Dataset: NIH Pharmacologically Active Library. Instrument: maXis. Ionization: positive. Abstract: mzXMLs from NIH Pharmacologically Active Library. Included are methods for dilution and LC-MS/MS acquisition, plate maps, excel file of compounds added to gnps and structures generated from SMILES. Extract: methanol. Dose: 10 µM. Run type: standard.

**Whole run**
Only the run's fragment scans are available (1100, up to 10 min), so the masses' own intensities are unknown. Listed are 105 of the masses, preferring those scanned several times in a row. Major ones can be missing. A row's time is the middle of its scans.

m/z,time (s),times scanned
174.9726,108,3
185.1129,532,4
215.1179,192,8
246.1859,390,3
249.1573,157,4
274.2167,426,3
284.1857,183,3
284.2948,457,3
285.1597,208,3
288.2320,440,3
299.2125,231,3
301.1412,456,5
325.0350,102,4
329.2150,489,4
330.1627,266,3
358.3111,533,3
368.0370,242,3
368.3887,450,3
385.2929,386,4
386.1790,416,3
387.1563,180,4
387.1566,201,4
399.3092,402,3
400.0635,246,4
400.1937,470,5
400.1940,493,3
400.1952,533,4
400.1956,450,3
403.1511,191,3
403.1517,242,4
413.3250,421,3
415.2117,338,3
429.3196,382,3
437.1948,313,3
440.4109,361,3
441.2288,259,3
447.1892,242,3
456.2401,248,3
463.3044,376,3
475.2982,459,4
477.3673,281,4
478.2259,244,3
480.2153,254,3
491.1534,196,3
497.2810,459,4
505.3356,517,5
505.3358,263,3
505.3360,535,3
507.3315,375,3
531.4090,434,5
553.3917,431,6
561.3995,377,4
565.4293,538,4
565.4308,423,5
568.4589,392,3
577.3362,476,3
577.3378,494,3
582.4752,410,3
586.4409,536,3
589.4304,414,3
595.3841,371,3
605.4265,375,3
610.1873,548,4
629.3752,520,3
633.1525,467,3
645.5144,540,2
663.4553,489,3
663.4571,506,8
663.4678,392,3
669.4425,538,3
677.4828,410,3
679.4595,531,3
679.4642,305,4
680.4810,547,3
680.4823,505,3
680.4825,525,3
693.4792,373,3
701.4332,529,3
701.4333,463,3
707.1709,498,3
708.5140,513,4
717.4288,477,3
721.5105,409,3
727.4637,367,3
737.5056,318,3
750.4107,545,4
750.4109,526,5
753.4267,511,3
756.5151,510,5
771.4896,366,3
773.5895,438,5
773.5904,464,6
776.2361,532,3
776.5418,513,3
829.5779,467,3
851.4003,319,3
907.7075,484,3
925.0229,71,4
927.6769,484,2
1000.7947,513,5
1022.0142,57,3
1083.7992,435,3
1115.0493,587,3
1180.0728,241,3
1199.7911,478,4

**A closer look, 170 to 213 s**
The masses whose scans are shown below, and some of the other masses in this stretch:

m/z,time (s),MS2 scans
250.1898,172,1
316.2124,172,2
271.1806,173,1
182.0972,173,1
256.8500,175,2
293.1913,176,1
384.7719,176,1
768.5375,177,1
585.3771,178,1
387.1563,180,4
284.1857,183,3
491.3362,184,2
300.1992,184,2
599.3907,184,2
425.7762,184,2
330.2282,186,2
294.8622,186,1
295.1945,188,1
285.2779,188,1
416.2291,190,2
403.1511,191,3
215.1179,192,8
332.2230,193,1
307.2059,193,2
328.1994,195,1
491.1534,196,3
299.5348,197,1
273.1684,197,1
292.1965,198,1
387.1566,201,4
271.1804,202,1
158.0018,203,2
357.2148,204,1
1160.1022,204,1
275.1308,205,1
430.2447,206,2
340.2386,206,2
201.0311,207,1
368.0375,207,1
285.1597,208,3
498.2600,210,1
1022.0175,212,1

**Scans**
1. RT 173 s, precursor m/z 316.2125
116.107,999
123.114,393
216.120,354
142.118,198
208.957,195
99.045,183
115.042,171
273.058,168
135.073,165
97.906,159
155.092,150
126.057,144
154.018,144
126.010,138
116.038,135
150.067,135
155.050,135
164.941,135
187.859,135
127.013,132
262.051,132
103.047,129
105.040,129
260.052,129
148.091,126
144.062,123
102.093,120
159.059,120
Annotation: Ion formula probably C16H30NO5+. A better scan would help confirm this. Much of the strong signal is not assigned to this ion.

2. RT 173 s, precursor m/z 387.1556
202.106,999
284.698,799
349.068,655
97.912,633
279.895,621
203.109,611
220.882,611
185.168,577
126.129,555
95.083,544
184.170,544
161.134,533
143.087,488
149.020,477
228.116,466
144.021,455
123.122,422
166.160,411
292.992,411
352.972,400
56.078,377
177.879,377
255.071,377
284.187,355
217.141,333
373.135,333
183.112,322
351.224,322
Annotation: Ion formula probably C21H27N2OS2+. A better scan would help confirm this. Much of the strong signal is not assigned to this ion.

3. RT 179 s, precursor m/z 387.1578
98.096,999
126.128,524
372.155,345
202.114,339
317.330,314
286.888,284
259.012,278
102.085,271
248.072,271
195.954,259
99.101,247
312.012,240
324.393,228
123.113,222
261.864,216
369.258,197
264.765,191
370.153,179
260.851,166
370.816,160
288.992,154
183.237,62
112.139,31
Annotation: [M+H]+ of C21H26N2OS2; probably mesoridazine, CN1CCCCC1CCN1c2ccccc2Sc2ccc([S+](C)[O-])cc21 or a near isomer. Much of the strong signal is not assigned to this ion.

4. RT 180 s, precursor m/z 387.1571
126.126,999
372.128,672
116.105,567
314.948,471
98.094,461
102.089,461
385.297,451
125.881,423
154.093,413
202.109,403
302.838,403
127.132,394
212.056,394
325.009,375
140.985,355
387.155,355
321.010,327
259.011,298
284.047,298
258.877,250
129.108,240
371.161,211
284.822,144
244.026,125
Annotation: [M+H]+ of C21H26N2OS2; best candidate, uncertain: mesoridazine, CN1CCCCC1CCN1c2ccccc2Sc2ccc([S+](C)[O-])cc21. Much of the strong signal is not assigned to this ion.

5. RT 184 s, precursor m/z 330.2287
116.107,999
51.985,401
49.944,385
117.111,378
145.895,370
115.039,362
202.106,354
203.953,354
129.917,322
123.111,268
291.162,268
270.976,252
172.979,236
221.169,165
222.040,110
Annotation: Ion formula C17H32NO5+; adduct and structure open. A better scan would help confirm this. Much of the strong signal is not assigned to this ion.

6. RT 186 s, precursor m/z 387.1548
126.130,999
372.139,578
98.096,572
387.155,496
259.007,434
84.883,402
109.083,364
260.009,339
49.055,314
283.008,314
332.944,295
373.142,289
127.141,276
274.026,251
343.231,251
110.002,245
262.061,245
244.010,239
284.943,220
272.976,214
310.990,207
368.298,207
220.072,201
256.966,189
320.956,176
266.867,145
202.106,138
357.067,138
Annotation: Ion formula probably C21H27N2OS2+. Much of the strong signal is not assigned to this ion.

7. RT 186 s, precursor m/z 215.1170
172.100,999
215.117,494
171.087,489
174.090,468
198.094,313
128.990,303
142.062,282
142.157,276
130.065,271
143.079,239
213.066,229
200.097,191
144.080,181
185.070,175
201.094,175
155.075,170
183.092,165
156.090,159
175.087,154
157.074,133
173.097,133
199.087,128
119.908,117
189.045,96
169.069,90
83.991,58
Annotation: Ion formula C13H15N2O+; adduct and structure open.

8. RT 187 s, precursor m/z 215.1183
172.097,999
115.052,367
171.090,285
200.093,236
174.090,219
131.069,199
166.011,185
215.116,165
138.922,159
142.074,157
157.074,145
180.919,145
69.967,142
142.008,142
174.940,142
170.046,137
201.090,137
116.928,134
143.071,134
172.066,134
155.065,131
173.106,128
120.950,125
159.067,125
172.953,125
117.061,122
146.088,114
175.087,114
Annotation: Ion formula C13H15N2O+; adduct and structure open. Much of the strong signal is not assigned to this ion.

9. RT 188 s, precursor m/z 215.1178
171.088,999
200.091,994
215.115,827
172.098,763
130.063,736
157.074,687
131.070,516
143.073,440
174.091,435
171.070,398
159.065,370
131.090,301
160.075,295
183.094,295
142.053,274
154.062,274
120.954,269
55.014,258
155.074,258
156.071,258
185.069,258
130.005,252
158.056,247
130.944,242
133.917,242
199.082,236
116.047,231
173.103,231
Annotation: Ion formula C13H15N2O+; adduct and structure open. Much of the strong signal is not assigned to this ion.

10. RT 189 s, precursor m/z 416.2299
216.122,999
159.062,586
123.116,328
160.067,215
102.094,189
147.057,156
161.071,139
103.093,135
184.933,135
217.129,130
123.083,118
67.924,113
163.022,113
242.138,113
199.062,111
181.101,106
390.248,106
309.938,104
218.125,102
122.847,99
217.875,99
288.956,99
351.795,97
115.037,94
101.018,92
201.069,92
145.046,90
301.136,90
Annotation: Ion formula C20H34NO8+; adduct and structure open. A better scan would help confirm this. Much of the strong signal is not assigned to this ion.

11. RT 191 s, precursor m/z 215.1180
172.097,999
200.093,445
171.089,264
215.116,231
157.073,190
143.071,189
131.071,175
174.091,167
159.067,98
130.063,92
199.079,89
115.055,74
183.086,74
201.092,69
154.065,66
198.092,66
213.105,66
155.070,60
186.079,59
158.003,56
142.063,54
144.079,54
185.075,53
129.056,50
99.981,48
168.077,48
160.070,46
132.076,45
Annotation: Ion C13H15N2O+, likely [M+H]+ of C13H14N2O; structure open. (p = 0.95).
Peak assignments:
  115.055: C9H7+
  142.063: C10H8N+
  144.079: C10H10N+
  154.065: C11H8N+
  174.091: C11H12NO+
  198.092: C13H12NO+
  215.116: C13H15N2O+ precursor

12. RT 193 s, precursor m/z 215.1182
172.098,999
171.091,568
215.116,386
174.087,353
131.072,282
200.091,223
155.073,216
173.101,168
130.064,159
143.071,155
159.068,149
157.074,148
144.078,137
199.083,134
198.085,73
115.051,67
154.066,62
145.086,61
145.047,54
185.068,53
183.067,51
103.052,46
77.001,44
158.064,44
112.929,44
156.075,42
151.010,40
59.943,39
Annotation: Ion C13H15N2O+, likely [M+H]+ of C13H14N2O; structure open. (p = 0.98).
Peak assignments:
  103.052: C8H7+
  130.064: C9H8N+
  154.066: C11H8N+
  157.074: C10H9N2+
  171.091: C11H11N2+
  185.068: C11H9N2O+
  215.116: C13H15N2O+ precursor

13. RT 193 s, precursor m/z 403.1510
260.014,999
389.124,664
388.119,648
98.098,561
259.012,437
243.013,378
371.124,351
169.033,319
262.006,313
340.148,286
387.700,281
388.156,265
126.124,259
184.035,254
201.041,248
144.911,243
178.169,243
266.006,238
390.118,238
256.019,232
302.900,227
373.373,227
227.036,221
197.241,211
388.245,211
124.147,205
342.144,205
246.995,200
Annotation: Ion formula probably C21H27N2O2S2+. Much of the strong signal is not assigned to this ion.

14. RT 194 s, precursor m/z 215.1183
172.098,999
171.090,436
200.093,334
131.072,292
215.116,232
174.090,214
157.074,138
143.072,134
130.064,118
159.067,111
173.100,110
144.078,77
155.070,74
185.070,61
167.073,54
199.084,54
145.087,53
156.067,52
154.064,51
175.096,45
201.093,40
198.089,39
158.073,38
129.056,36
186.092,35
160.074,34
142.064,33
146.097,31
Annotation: Ion C13H15N2O+, likely [M+H]+ of C13H14N2O; structure open. (p = 0.98).
Peak assignments:
  130.064: C9H8N+
  154.064: C11H8N+
  157.074: C10H9N2+
  171.090: C11H11N2+
  174.090: C11H12NO+
  185.070: C11H9N2O+
  199.084: C12H11N2O+
  215.116: C13H15N2O+ precursor

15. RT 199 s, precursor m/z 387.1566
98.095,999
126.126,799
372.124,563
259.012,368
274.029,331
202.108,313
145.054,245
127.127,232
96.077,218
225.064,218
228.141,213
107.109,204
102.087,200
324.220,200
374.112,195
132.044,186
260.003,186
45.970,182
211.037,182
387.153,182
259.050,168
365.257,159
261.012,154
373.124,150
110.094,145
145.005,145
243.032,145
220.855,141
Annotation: [M+H]+ of C21H26N2OS2; best candidate, uncertain: mesoridazine, CN1CCCCC1CCN1c2ccccc2Sc2ccc([S+](C)[O-])cc21. (p = 0.57).
Chance of each structure for C21H26N2OS2 [M+H]+:
  mesoridazine, CN1CCCCC1CCN1c2ccccc2Sc2ccc([S+](C)[O-])cc21 (0.57)
  CSc1ccc2c(c1)N(CCC1CCCCN1C)c1ccccc1[S+]2[O-] (0.21)
  something else (0.22)
Peak assignments:
  98.095: C6H12N+
  126.126: C8H16N+
  132.044: C8H6NO+
  211.037: C9H11N2S2+
  228.141: C12H22NOS+
  261.012: C12H9N2OS2+
  387.153: C21H27N2OS2+ precursor

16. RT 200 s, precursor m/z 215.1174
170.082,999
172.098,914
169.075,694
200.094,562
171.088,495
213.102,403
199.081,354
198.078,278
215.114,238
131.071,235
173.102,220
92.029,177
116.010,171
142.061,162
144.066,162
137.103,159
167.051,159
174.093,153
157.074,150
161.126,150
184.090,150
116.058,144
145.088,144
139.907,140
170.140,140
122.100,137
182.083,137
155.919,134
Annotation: Ion formula C13H15N2O+; adduct and structure open. (p = 0.97).
Chance of each structure for C13H14N2O [M+H]+:
  harmaline, COc1ccc2c3c([nH]c2c1)C(C)=NCC3 (0.25)
  COc1ccc2nc3c(nc2c1)CCCC3 (0.15)
  6-Methoxyharmalan, COc1ccc2[nH]c3c(c2c1)CCN=C3C (0.08)
  something else (0.52)
Peak assignments:
  157.074: C10H9N2+
  169.075: C11H9N2+
  174.093: C11H12NO+

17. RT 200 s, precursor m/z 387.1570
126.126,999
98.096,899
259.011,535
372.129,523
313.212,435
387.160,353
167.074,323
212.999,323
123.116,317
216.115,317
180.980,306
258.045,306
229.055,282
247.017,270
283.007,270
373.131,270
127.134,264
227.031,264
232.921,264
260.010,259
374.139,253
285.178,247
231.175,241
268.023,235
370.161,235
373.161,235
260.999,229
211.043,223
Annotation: [M+H]+ of C21H26N2OS2; best candidate, uncertain: mesoridazine, CN1CCCCC1CCN1c2ccccc2Sc2ccc([S+](C)[O-])cc21.

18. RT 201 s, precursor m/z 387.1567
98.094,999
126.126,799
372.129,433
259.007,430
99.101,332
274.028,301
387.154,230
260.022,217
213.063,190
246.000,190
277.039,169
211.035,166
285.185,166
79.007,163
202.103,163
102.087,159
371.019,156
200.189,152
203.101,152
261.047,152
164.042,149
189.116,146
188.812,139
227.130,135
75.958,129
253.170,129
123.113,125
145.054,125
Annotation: [M+H]+ of C21H26N2OS2; best candidate, uncertain: mesoridazine, CN1CCCCC1CCN1c2ccccc2Sc2ccc([S+](C)[O-])cc21. (p = 0.57).
Chance of each structure for C21H26N2OS2 [M+H]+:
  mesoridazine, CN1CCCCC1CCN1c2ccccc2Sc2ccc([S+](C)[O-])cc21 (0.57)
  CSc1ccc2c(c1)N(CCC1CCCCN1C)c1ccccc1[S+]2[O-] (0.21)
  something else (0.22)
Peak assignments:
  98.094: C6H12N+
  126.126: C8H16N+
  211.035: C9H11N2S2+
  260.022: C13H10NOS2+
  387.154: C21H27N2OS2+ precursor

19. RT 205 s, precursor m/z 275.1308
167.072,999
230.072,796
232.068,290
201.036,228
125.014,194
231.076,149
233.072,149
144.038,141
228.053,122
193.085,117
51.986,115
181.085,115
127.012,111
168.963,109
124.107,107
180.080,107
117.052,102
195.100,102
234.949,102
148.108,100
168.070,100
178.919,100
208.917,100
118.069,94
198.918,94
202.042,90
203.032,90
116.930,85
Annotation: [M+H]+ of C16H19ClN2: chlorpheniramine, CN(C)CCC(c1ccc(Cl)cc1)c1ccccn1, or an isomer much like it. (p = 1.00).
Peak assignments:
  125.014: C7H6Cl+
  230.072: C14H13ClN+

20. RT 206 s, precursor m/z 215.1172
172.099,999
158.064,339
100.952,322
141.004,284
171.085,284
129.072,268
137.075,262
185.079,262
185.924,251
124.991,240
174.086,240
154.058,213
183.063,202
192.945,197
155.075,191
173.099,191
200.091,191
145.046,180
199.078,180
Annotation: Ion formula probably C13H15N2O+. Much of the strong signal is not assigned to this ion.

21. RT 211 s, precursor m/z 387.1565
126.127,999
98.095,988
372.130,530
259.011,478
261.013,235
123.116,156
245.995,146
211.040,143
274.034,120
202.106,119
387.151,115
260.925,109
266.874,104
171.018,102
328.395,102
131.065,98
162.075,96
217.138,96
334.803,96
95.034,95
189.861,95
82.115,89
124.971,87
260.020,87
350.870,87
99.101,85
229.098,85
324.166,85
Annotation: [M+H]+ of C21H26N2OS2; best candidate, uncertain: mesoridazine, CN1CCCCC1CCN1c2ccccc2Sc2ccc([S+](C)[O-])cc21. (p = 0.57).
Chance of each structure for C21H26N2OS2 [M+H]+:
  mesoridazine, CN1CCCCC1CCN1c2ccccc2Sc2ccc([S+](C)[O-])cc21 (0.57)
  CSc1ccc2c(c1)N(CCC1CCCCN1C)c1ccccc1[S+]2[O-] (0.24)
  something else (0.19)
Peak assignments:
  98.095: C6H12N+
  123.116: C9H15+
  126.127: C8H16N+
  131.065: C5H11N2S+
  217.138: C10H21N2OS+
  260.020: C13H10NOS2+
  261.013: C12H9N2OS2+
  274.034: C14H12NOS2+
  387.151: C21H27N2OS2+ precursor

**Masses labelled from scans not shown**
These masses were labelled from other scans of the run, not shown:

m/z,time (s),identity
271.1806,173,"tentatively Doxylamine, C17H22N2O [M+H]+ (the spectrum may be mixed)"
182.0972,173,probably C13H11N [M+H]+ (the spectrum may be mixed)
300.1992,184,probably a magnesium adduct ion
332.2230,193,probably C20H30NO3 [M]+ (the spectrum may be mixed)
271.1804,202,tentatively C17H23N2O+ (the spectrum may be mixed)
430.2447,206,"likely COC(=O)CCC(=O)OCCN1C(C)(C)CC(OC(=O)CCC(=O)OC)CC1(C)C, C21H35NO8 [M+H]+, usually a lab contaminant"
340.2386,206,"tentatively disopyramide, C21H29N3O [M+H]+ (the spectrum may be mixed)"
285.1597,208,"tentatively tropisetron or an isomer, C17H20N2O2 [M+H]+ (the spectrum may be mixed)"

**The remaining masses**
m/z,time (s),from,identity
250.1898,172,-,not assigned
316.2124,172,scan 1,tentatively C16H30NO5+ (the spectrum may be mixed)
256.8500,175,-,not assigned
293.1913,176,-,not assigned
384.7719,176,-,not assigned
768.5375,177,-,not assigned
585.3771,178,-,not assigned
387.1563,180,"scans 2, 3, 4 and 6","likely mesoridazine or an isomer, C21H26N2OS2 [M+H]+ (the spectrum may be mixed)"
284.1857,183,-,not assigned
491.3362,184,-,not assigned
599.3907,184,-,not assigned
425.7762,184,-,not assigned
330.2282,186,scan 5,probably C17H32NO5+ (the spectrum may be mixed)
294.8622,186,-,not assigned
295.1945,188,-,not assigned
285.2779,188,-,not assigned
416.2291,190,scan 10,probably C20H34NO8+ (the spectrum may be mixed)
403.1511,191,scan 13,tentatively C21H27N2O2S2+ (the spectrum may be mixed)
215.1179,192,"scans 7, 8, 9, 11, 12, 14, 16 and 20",probably C13H14N2O [M+H]+
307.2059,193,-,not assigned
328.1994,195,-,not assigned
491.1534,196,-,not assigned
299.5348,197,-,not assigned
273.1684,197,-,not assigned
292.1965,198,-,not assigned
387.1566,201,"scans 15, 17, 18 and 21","tentatively mesoridazine, C21H26N2OS2 [M+H]+"
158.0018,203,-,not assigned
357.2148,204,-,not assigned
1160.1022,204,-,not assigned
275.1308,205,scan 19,"chlorpheniramine or an isomer, C16H19ClN2 [M+H]+"
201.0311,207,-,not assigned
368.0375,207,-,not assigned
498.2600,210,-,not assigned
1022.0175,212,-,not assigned